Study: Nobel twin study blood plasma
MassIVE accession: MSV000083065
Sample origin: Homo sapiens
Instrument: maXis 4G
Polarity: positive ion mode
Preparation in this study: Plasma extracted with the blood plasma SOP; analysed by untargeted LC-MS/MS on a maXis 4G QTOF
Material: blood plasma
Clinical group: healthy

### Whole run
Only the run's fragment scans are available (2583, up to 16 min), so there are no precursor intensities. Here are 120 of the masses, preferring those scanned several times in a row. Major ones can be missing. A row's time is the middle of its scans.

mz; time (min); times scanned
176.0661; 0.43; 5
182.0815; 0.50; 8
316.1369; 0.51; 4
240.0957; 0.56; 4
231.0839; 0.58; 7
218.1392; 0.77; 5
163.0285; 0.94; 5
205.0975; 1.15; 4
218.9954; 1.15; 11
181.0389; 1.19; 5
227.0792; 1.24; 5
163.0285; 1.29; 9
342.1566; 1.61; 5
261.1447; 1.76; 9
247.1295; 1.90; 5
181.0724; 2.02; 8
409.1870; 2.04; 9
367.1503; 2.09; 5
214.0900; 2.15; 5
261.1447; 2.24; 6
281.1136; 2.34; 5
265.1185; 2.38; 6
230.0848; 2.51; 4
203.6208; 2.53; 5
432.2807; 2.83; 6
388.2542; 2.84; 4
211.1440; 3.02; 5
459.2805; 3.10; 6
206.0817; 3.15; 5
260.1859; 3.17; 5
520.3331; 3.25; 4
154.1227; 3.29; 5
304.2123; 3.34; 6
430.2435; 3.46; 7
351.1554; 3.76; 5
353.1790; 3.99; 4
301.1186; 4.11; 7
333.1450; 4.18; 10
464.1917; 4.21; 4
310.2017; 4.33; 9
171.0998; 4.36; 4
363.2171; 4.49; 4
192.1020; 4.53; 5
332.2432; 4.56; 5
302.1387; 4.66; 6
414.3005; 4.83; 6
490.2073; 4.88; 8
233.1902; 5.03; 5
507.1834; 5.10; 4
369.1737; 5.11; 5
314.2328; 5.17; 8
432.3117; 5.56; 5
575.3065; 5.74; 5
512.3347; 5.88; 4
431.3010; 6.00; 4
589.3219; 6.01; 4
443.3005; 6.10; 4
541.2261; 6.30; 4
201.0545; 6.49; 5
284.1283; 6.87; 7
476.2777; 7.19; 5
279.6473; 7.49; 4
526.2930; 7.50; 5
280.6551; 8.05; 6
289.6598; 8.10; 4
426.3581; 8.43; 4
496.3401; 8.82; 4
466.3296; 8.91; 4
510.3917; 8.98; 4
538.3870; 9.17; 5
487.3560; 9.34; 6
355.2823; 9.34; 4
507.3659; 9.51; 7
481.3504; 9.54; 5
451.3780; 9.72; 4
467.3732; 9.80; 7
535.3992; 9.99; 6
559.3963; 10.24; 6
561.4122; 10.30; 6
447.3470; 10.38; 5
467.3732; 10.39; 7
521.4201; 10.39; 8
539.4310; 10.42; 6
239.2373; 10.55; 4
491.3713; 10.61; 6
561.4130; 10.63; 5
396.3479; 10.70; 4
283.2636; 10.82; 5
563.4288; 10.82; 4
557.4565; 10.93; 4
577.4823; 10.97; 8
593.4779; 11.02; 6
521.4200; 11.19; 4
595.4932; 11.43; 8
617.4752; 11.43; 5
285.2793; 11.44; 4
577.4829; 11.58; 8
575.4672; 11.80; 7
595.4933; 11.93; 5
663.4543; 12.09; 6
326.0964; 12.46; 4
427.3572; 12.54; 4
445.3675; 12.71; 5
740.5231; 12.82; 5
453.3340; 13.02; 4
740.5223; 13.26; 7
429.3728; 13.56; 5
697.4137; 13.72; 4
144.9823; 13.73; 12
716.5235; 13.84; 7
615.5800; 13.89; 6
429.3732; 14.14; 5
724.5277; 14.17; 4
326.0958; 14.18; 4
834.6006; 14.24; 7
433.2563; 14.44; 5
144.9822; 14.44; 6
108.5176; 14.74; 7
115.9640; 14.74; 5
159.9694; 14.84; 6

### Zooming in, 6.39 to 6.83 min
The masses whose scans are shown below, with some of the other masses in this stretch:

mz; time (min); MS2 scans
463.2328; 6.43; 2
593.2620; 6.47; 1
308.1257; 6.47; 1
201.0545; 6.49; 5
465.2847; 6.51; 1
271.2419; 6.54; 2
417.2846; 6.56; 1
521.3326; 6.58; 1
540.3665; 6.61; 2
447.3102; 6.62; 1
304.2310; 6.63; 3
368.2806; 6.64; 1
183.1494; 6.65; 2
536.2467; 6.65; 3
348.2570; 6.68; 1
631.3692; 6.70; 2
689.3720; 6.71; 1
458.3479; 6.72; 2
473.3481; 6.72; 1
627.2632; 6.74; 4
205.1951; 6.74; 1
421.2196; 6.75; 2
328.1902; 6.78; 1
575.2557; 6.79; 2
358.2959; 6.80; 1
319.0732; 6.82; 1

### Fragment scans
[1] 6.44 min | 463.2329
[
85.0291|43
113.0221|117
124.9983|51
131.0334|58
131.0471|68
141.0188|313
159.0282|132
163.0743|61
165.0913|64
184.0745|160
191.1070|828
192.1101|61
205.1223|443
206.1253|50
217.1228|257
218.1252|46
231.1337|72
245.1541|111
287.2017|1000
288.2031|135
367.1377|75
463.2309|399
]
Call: Composition C25H35O8+; not identified further. Confidence 0.98.

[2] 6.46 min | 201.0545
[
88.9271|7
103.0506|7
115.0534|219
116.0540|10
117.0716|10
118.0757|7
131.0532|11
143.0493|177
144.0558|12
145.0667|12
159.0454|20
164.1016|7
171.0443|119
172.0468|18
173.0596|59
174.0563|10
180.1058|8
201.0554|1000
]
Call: Mass differences fit CO to 173.0596, CH2O to 171.0443, C3H2O3 to 115.0534. C12H9O3+; most likely C12H8O3 as [M+H]+. No structure assigned. This scan alone may not settle the call. Confidence 0.81.
Possible structures (probability):
- benzo[g][1,3]benzodioxole-7-carbaldehyde, O=Cc1ccc2c3c(ccc2c1)OCO3 as [M+H]+, p=7%
- 8H-pyrano[3,2-g]chromen-2-one, O=c1ccc2cc3c(cc2o1)OCC=C3 as [M+H]+, p=6%
- benzo[g][1,3]benzodioxole-8-carbaldehyde, O=Cc1ccc2ccc3c(c2c1)OCO3 as [M+H]+, p=5%
- Piperic Acid, O=C(O)C=CC=Cc1ccc2c(c1)OCO2 as [M+H-H2O]+, p=4%
- none of these, p=78%

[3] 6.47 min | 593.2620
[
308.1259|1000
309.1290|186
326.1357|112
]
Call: Composition C34H38N2NaO6+; not identified further. Confidence 0.96.

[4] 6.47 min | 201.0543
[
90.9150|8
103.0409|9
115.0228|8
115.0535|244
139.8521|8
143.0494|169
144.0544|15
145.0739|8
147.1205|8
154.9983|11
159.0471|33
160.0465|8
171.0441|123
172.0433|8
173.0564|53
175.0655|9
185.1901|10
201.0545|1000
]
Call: Mass differences fit CH2O to 171.0441, C3H2O3 to 115.0535. C12H9O3+; most likely C12H8O3 as [M+H]+. No structure assigned. This scan alone may not settle the call. Confidence 0.81.
Possible structures (probability):
- benzo[g][1,3]benzodioxole-7-carbaldehyde, O=Cc1ccc2c3c(ccc2c1)OCO3 as [M+H]+, p=7%
- 8H-pyrano[3,2-g]chromen-2-one, O=c1ccc2cc3c(cc2o1)OCC=C3 as [M+H]+, p=6%
- benzo[g][1,3]benzodioxole-8-carbaldehyde, O=Cc1ccc2ccc3c(c2c1)OCO3 as [M+H]+, p=5%
- Piperic Acid, O=C(O)C=CC=Cc1ccc2c(c1)OCO2 as [M+H-H2O]+, p=4%
- none of these, p=78%

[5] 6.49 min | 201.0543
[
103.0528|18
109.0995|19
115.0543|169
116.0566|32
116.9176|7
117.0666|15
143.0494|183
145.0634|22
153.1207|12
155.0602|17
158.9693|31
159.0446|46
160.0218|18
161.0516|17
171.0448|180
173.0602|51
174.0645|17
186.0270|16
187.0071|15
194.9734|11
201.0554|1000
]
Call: Mass differences fit CO to 173.0602, CH2O to 171.0448, C2H2O to 159.0446, C3H2O3 to 115.0543. C12H9O3+; most likely C12H8O3 as [M+H]+. No structure assigned. This scan alone may not settle the call. Confidence 0.81.
Possible structures (probability):
- benzo[g][1,3]benzodioxole-7-carbaldehyde, O=Cc1ccc2c3c(ccc2c1)OCO3 as [M+H]+, p=7%
- 8H-pyrano[3,2-g]chromen-2-one, O=c1ccc2cc3c(cc2o1)OCC=C3 as [M+H]+, p=6%
- benzo[g][1,3]benzodioxole-8-carbaldehyde, O=Cc1ccc2ccc3c(c2c1)OCO3 as [M+H]+, p=5%
- Piperic Acid, O=C(O)C=CC=Cc1ccc2c(c1)OCO2 as [M+H-H2O]+, p=4%
- none of these, p=78%

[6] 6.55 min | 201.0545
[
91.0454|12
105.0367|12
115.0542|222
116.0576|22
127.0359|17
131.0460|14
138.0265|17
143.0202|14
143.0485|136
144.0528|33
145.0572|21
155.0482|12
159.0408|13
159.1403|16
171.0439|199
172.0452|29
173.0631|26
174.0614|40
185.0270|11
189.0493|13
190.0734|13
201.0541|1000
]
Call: Mass differences fit CH2O to 171.0439, C3H2O3 to 115.0542. C12H9O3+; most likely C12H8O3 as [M+H]+. No structure assigned. This scan alone may not settle the call. Confidence 0.81.
Possible structures (probability):
- benzo[g][1,3]benzodioxole-7-carbaldehyde, O=Cc1ccc2c3c(ccc2c1)OCO3 as [M+H]+, p=7%
- 8H-pyrano[3,2-g]chromen-2-one, O=c1ccc2cc3c(cc2o1)OCC=C3 as [M+H]+, p=6%
- benzo[g][1,3]benzodioxole-8-carbaldehyde, O=Cc1ccc2ccc3c(c2c1)OCO3 as [M+H]+, p=5%
- Piperic Acid, O=C(O)C=CC=Cc1ccc2c(c1)OCO2 as [M+H-H2O]+, p=4%
- none of these, p=78%

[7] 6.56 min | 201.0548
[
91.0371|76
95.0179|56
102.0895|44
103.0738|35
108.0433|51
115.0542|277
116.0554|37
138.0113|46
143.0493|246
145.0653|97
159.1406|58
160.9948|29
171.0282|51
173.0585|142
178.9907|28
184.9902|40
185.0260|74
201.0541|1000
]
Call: Mass differences fit C3H2O3 to 115.0542. Ion formula probably C12H9O3+. Possibly formed in the source.

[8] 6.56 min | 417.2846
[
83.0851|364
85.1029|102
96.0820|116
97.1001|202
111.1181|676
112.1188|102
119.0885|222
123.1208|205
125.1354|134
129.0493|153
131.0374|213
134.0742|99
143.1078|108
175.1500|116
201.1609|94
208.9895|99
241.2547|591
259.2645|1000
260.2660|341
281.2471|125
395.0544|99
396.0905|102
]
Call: Ion formula probably C22H41O7+.

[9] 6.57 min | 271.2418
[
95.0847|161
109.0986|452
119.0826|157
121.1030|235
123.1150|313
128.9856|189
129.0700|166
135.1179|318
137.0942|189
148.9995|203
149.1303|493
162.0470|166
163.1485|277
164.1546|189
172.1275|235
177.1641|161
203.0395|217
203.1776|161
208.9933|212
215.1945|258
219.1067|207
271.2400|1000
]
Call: Small ions: 163.1485 C12H19+, 129.0700 C10H9+. Formula: undetermined. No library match.

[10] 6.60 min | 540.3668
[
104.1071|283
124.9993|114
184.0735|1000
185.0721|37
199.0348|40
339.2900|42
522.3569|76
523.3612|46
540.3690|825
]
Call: Tentatively the lipid LPC 18:0;O (C26H54NO8P, [M+H]+). This scan alone may not settle the call. Confidence 0.78.

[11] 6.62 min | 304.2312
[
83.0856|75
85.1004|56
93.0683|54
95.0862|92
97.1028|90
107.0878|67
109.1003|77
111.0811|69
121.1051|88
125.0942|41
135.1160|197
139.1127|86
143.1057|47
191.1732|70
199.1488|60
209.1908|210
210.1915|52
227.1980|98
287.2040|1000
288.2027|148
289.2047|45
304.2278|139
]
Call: Mass differences fit NH3 to 287.2040. Ion formula probably C16H34NO2S+. This scan alone may not settle the call. Confidence 0.77.

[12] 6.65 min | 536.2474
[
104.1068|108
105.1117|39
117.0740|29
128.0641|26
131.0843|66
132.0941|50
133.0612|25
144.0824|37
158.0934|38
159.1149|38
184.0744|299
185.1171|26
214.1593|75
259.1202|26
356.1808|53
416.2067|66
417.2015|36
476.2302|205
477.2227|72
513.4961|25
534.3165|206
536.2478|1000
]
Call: Small ions: 104.1068 C5H14NO+. Possible markers: 104.1068 (choline). Formula: undetermined. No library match.

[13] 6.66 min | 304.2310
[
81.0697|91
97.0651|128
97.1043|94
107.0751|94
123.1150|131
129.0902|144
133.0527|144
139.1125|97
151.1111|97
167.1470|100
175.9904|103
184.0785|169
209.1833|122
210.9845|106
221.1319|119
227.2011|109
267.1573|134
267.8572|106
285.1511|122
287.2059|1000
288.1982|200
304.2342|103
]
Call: Ion formula probably C16H34NO2S+. This scan alone may not settle the call.

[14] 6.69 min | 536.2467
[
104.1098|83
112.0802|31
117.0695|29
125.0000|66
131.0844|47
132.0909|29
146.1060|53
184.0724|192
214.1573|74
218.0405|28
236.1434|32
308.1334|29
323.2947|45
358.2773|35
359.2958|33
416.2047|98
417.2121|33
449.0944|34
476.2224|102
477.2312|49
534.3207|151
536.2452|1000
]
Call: Small ions: 117.0695 C9H9+. Formula: undetermined. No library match.

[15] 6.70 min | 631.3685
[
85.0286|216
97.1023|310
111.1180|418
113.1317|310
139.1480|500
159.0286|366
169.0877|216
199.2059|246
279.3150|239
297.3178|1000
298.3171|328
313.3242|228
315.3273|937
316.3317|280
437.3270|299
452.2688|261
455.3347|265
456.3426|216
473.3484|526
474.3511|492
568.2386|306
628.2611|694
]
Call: Small ions: 139.1480 C10H19+, 85.0286 C4H5O2+. Formula: undetermined. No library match.

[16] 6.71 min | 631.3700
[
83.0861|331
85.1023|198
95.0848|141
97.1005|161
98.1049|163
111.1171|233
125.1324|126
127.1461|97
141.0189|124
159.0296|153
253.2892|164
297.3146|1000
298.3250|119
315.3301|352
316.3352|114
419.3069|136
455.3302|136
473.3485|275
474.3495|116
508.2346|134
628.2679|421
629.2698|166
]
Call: Small ions: 141.0189 C6H5O4+, 125.1324 C9H17+, 111.1171 C8H15+, 83.0861 C6H11+. Formula: undetermined. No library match.

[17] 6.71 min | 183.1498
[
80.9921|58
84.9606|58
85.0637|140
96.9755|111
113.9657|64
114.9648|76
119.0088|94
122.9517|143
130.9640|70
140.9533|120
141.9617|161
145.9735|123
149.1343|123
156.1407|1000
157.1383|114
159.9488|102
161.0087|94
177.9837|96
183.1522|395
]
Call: Ion formula probably C10H19N2O+. This scan alone may not settle the call. Much of the strong signal is not assigned to this ion.

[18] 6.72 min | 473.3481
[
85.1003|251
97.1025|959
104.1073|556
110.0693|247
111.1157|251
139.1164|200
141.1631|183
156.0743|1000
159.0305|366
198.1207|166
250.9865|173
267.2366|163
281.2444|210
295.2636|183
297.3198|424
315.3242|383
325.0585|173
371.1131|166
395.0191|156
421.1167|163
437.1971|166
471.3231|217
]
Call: Small ions: 104.1073 C5H14NO+. Possible markers: 104.1073 (choline). Formula: undetermined. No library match.

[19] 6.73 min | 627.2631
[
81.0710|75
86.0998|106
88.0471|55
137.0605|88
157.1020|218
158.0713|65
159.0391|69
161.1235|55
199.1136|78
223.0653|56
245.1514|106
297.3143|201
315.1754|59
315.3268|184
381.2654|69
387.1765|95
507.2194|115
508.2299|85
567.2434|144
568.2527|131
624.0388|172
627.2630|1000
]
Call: Mass differences fit C2H4O2 to 567.2434. Ion formula probably C28H44NaO14+. This scan alone may not settle the call.

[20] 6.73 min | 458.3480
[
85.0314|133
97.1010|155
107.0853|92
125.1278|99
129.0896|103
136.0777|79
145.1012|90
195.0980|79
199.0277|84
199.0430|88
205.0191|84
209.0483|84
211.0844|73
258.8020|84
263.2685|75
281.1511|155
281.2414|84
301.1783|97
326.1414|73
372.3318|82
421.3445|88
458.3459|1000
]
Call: Composition C25H48NO6+; not identified further. This scan alone may not settle the call.

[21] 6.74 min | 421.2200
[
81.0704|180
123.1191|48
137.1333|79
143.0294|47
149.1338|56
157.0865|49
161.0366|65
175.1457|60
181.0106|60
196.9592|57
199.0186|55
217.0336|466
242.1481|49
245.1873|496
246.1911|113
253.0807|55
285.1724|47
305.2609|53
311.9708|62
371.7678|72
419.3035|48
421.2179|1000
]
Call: Composition C21H34NaO7+; not identified further. Confidence 0.95.
Possible structures for C21H34O7 [M+Na]+ (probability):
- CC(C)=CCCC(C)=CCCC(C)=CCOC1OC(C(=O)O)C(O)C(O)C1O, p=21%
- CC1=CC2C(C(C)C)CCC(C)(OC3OC(C(=O)O)C(O)C(O)C3O)C2CC1, p=14%
- none of these, p=65%

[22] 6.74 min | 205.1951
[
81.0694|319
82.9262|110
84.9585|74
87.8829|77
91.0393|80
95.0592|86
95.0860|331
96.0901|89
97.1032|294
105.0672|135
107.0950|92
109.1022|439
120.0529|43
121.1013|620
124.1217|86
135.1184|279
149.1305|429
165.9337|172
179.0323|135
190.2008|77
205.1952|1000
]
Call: Composition C15H25+; not identified further.

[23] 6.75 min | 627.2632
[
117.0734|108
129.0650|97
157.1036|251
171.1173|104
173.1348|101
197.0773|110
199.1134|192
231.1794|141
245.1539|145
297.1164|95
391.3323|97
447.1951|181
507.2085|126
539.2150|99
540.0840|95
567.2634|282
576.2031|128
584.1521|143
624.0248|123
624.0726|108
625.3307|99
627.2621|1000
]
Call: Ion formula probably C28H44NaO14+. This scan alone may not settle the call.

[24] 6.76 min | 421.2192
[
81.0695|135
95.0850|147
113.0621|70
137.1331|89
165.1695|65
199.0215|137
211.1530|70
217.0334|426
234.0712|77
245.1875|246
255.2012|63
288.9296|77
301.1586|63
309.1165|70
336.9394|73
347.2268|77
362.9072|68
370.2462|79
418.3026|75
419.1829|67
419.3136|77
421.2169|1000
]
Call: Mass differences fit C6H8O6 to 245.1875. Small ions: 137.1331 C10H17+, 95.0850 C7H11+, 81.0695 C6H9+. Formula: undetermined. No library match.

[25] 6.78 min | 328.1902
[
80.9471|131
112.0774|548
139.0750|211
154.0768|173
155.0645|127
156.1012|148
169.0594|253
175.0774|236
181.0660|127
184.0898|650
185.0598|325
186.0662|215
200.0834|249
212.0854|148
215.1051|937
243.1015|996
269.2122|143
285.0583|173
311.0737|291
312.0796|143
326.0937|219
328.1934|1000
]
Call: Formula: undetermined. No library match.

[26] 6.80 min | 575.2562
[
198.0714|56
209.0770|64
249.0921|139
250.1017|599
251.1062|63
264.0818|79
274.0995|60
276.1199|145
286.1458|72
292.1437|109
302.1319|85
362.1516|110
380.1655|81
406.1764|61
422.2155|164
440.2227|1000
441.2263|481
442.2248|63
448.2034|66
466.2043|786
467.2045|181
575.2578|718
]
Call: C33H36FN2O6+; most likely C33H35FN2O6 as [M+H]+. No structure assigned. Confidence 0.88. Likely class: Pyrroles.
Possible structures for C33H35FN2O6 [M+H]+ (probability):
- ortho-Hydroxyatorvastatin, CC(C)c1c(C(=O)Nc2ccccc2O)c(-c2ccccc2)c(-c2ccc(F)cc2)n1CCC(O)CC(O)CC(=O)O, p=22%
- para-Hydroxyatorvastatin, CC(C)c1c(C(=O)Nc2ccc(O)cc2)c(-c2ccccc2)c(-c2ccc(F)cc2)n1CCC(O)CC(O)CC(=O)O, p=13%
- CC(C)c1c(C(=O)Nc2cccc(O)c2)c(-c2ccccc2)c(-c2ccc(F)cc2)n1CCC(O)CC(O)CC(=O)O, p=4%
- none of these, p=61%

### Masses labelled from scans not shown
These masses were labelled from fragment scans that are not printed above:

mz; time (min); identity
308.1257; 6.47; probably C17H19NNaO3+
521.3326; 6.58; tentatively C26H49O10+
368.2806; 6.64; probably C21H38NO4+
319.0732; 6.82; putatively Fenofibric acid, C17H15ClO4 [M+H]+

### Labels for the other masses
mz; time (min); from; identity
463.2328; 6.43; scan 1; C25H35O8+
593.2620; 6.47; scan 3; C34H38N2NaO6+
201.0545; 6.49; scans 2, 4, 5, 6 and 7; probably C12H8O3 [M+H]+
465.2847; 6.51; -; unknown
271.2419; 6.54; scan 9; unknown
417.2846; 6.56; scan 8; tentatively C22H41O7+
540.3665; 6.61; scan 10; tentatively LPC 18:0;O, C26H54NO8P [M+H]+
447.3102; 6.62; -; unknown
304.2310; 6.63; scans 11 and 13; tentatively C16H34NO2S+
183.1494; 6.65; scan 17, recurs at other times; tentatively C10H19N2O+ (the spectrum may be mixed) (perhaps background, or a peak's tail)
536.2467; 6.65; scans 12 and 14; unknown
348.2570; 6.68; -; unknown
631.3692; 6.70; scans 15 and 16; unknown
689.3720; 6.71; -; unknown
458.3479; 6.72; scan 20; probably C25H48NO6+
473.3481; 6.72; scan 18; unknown
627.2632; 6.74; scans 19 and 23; tentatively C28H44NaO14+
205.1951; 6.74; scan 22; probably C15H25+
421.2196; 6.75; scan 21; C21H34NaO7+
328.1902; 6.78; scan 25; unknown
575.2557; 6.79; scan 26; probably C33H35FN2O6 [M+H]+
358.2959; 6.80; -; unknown